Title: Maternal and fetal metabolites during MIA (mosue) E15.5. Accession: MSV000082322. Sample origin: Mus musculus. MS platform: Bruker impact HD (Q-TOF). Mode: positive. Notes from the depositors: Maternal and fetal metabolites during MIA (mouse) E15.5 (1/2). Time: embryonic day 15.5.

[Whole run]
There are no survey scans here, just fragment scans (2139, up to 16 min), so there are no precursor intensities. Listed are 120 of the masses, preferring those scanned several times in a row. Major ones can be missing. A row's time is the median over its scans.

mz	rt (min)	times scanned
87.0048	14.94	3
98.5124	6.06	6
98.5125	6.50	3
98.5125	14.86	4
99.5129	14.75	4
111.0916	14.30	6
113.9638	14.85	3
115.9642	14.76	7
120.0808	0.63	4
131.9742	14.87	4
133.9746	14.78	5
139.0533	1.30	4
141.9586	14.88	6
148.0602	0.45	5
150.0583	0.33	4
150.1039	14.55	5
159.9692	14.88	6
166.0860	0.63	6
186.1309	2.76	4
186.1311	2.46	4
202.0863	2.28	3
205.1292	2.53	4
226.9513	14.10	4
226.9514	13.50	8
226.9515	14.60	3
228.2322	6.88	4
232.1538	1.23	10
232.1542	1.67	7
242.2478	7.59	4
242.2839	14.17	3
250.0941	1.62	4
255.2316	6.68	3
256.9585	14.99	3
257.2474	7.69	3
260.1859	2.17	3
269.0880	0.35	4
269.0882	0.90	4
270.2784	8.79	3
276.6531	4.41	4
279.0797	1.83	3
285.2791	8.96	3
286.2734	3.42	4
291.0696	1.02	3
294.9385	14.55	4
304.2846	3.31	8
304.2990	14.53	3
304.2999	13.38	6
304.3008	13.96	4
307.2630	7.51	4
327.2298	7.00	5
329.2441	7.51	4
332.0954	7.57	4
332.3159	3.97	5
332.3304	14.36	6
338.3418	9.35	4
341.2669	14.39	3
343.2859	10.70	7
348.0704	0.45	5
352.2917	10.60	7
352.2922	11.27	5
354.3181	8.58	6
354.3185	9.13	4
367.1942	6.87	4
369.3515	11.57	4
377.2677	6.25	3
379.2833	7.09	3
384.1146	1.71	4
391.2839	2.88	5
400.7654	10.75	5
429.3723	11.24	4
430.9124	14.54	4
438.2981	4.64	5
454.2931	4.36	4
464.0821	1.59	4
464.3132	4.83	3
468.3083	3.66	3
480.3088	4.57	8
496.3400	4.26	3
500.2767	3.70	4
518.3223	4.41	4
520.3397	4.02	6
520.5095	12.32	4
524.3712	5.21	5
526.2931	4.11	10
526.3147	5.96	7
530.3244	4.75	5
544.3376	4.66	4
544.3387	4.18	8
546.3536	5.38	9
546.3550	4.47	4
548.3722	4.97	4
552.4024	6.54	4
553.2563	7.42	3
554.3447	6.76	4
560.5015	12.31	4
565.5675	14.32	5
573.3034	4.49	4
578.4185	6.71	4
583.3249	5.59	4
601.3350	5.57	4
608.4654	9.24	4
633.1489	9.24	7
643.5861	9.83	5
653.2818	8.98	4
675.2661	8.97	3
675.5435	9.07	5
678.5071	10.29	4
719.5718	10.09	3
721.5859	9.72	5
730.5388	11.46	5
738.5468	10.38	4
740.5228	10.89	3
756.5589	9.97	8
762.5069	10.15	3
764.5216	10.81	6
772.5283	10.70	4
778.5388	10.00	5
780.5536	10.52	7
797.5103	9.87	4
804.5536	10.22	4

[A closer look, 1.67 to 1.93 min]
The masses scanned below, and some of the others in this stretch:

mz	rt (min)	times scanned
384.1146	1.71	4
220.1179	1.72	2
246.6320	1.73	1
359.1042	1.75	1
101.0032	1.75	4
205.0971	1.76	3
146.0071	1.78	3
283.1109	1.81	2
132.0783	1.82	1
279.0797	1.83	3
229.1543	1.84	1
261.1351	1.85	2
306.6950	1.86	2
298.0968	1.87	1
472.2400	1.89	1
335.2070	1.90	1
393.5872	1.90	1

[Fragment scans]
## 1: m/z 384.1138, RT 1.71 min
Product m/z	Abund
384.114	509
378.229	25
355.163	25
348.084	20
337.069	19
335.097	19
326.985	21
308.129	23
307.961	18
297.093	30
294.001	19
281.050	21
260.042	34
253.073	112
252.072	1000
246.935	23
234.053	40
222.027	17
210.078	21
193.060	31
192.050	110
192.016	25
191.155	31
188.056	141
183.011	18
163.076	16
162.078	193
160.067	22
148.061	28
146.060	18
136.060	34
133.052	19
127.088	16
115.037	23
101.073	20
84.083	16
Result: [M+H]+ of C14H17N5O8. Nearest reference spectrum S-N6-succinyladenosine, n1cnc2c(ncn2C2OC(CO)C(O)C2O)c1NC(CC(=O)O)C(=O)O; the fit is partial, so an isomer is as likely. (Nucleosides, nucleotides, and analogues > Purine nucleosides).
Peak formulas, by exact mass: 384.114: C14H18N5O8+ (precursor) | 252.072: C9H10N5O4+ | 162.078: C7H8N5+ | 136.060: C4H10NO4+

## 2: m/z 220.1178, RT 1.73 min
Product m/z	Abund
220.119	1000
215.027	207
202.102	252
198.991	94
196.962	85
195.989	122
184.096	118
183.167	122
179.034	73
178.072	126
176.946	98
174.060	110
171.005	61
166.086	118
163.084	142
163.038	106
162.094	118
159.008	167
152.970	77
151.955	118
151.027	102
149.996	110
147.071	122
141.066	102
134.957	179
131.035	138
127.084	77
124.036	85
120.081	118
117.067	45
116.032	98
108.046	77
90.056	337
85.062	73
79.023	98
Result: Tentative composition C9H18NO5+.

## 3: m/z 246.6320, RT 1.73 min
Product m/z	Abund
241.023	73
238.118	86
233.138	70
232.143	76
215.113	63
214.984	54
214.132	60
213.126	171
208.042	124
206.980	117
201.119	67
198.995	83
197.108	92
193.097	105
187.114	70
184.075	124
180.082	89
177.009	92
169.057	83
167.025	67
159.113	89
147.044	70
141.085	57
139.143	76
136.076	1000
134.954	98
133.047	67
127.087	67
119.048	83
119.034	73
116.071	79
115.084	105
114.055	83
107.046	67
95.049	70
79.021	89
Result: Unknown.

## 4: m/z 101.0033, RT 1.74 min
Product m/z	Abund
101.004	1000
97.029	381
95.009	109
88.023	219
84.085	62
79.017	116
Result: No annotation.

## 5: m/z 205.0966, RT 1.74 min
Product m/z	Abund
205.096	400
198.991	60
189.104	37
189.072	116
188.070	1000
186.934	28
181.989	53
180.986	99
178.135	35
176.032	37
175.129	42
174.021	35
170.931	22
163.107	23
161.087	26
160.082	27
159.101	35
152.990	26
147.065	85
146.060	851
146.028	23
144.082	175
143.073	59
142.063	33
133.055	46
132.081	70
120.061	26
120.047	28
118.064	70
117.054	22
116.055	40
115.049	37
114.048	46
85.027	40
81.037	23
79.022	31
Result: Likely Tryptophan, NC(Cc1c[nH]c2ccccc12)C(=O)O (C11H12N2O2, [M+H]+). Class: Indoles and derivatives. This scan alone may not settle the call.
Peak formulas, by exact mass: 205.096: C11H13N2O2+ (precursor) | 188.070: C11H10NO2+ (loss of NH3) | 146.060: C9H8NO+ (loss of C2H5NO) | 132.081: C9H10N+ (loss of C2H3NO2) | 118.064: C8H8N+ (loss of C3H5NO2)
Structure candidates for C11H12N2O2 [M+H]+, most likely first: Tryptophan, NC(Cc1c[nH]c2ccccc12)C(=O)O: 0.75 | 2-(1H-indol-3-ylmethylamino)acetic acid, O=C(O)CNCc1c[nH]c2ccccc12: 0.03 | something else: 0.22

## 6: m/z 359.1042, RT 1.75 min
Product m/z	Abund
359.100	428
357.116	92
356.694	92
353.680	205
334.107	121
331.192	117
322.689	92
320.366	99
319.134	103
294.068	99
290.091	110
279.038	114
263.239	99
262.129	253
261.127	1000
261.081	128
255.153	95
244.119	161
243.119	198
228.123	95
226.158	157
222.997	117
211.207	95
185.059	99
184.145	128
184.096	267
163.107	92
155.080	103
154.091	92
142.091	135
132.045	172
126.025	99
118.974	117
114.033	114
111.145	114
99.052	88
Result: Ion C11H24N2O7PS+, likely [M+H]+ of C11H23N2O7PS; structure open. Class: Organic phosphoric acids and derivatives.
Peak formulas, by exact mass: 359.100: C11H24N2O7PS+ (precursor) | 261.127: C11H21N2O3S+ (loss of H3PO4) | 185.059: C4H13N2O4S+ | 184.096: C9H14NO3+ | 163.107: C6H15N2O3+ | 155.080: C7H11N2O2+
Structure candidates for C11H23N2O7PS [M+H]+, most likely first: Phosphopantetheine, CC(C)(COP(=O)(O)O)C(O)C(=O)NCCC(=O)NCCS: 0.47 | CC(C)(CO)C(OP(=O)(O)O)C(=O)NCCC(=O)NCCS: 0.04 | 4'-Phosphopantetheine, CC(C)(COO[PH](=O)O)C(O)C(=O)NCCC(=O)NCCS: 0.04 | something else: 0.45

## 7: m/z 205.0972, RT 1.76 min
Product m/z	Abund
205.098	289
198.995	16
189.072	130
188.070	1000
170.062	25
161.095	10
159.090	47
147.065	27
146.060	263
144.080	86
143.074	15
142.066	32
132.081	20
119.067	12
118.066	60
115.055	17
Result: Likely Tryptophan, NC(Cc1c[nH]c2ccccc12)C(=O)O (C11H12N2O2, [M+H]+). Class: Indoles and derivatives.
Peak formulas, by exact mass: 205.098: C11H13N2O2+ (precursor) | 188.070: C11H10NO2+ (loss of NH3) | 159.090: C10H11N2+ tryptophan immonium | 146.060: C9H8NO+ (loss of C2H5NO) | 144.080: C10H10N+ (loss of CH3NO2)
Structure candidates for C11H12N2O2 [M+H]+, most likely first: Tryptophan, NC(Cc1c[nH]c2ccccc12)C(=O)O: 0.84 | something else: 0.16

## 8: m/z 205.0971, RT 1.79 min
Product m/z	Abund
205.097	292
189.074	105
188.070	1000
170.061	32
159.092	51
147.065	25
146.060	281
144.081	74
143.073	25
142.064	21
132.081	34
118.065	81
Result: Level 2: Tryptophan | C11H12N2O2 | [M+H]+ | NC(Cc1c[nH]c2ccccc12)C(=O)O Could also be O=C(O)CNCc1c[nH]c2ccccc12. (Organoheterocyclic compounds / Indoles and derivatives).
Peak formulas, by exact mass: 205.097: C11H13N2O2+ (precursor) | 188.070: C11H10NO2+ (loss of NH3) | 146.060: C9H8NO+ (loss of C2H5NO) | 144.081: C10H10N+ (loss of CH3NO2) | 142.064: C10H8N+ (loss of CH5NO2) | 132.081: C9H10N+ (loss of C2H3NO2) | 118.065: C8H8N+ (loss of C3H5NO2)

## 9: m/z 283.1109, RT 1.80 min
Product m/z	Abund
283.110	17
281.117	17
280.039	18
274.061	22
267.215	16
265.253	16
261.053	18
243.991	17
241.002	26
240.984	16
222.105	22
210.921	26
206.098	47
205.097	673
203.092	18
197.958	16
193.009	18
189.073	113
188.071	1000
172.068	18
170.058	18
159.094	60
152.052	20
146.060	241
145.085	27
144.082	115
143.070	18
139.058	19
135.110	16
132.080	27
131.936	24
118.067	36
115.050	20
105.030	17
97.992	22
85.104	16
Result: Tentative formulas, best first: C13H19N2O3S+ 0.51. If right, neutral C13H18N2O3S, [M+H]+. Under C13H19N2O3S+: assigned product ions: 205.097 C11H13N2O2+, 188.071 C11H10NO2+, 159.094 C7H15N2S+, 146.060 C9H8NO+.

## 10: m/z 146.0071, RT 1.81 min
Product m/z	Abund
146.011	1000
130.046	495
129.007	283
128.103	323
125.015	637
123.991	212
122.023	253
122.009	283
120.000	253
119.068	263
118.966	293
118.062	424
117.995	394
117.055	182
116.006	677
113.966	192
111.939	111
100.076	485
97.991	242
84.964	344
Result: Not annotated.

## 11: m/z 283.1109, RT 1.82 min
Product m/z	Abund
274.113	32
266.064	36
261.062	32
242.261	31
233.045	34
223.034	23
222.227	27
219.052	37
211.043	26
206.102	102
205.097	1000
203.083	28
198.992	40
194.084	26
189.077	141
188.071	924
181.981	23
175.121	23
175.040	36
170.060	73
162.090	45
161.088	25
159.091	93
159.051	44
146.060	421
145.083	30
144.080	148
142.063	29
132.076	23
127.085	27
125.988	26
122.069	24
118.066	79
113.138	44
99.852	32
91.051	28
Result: Tentative formulas, best first: C13H19N2O3S+ 0.44. Fragments with one fitting formula: 159.091 C10H11N2+, 144.080 C10H10N+.

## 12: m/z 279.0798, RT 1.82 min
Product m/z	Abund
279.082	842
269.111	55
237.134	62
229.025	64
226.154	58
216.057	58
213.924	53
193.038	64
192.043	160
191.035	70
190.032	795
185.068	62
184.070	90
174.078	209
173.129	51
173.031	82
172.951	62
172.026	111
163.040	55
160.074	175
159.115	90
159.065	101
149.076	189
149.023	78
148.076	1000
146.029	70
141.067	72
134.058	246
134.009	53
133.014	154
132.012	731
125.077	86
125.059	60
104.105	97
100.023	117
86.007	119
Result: Tentative formulas, best first: C13H15N2O3S+ 0.59. If right, neutral C13H14N2O3S, [M+H]+. Under C13H15N2O3S+: assigned ions: 190.032 C10H8NOS+, 160.074 C10H10NO+, 159.115 C12H15+, 149.023 C8H5O3+, 148.076 C9H10NO+, 134.058 C8H8NO+, 132.012 C4H6NO2S+, 125.059 C7H9O2+.

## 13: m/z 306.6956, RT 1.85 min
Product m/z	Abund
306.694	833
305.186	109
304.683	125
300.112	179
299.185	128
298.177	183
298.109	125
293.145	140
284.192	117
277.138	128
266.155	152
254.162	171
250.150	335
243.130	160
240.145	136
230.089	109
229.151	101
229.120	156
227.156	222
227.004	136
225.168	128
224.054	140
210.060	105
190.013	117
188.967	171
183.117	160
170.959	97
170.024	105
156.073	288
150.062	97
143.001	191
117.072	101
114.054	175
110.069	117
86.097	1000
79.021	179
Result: Fragments with one fitting formula: 86.097 C5H12N+. Commonly read as 86.097 (leucine or isoleucine immonium), though other structures fit.

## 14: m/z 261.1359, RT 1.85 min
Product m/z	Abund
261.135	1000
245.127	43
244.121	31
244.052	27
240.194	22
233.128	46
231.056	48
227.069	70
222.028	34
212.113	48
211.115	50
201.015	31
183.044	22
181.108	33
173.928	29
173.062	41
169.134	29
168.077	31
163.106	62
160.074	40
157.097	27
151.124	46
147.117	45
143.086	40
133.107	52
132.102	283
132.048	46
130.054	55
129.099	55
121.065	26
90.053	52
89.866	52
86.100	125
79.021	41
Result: Fragments with one fitting formula: 169.134 C9H17N2O+, 143.086 C11H11+, 132.102 C6H14NO2+.

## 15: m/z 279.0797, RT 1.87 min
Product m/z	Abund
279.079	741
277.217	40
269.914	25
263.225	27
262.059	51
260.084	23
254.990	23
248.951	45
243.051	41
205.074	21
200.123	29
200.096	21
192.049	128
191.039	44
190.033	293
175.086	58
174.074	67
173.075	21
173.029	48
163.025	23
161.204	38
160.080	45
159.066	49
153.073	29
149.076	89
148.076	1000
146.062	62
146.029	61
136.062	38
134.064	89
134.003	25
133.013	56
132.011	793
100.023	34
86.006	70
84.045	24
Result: Tentative composition C13H15N2O3S+. This spectrum alone may not be enough to confirm it.

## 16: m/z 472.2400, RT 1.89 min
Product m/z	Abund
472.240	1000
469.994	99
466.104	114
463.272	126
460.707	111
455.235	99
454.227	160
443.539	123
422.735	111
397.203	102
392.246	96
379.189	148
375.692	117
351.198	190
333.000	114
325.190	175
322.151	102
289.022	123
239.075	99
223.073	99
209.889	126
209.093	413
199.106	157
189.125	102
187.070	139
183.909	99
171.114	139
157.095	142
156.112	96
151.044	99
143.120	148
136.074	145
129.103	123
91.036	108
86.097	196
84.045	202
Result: Losses from the precursor: H2O to 454.227. Fragments with one fitting formula: 84.045 C4H6NO+. Commonly read as 84.045 (glutamate or glutamine fragment), though other structures fit.

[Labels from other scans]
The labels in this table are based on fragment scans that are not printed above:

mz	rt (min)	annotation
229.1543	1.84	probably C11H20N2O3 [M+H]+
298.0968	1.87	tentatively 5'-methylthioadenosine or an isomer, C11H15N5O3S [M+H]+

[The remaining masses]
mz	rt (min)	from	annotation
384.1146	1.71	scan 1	tentatively S-N6-succinyladenosine or an isomer, C14H17N5O8 [M+H]+
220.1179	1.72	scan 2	tentatively C9H18NO5+
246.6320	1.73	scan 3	unassigned
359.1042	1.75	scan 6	probably C11H23N2O7PS [M+H]+
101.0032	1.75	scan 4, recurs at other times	unassigned (perhaps background, or a peak's tail)
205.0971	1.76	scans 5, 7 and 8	likely Tryptophan, C11H12N2O2 [M+H]+
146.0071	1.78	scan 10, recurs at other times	unassigned (perhaps background, or a peak's tail)
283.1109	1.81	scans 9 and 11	unassigned
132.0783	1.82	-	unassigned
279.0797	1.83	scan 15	tentatively C13H15N2O3S+
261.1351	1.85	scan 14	unassigned
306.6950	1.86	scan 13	unassigned
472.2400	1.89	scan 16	unassigned
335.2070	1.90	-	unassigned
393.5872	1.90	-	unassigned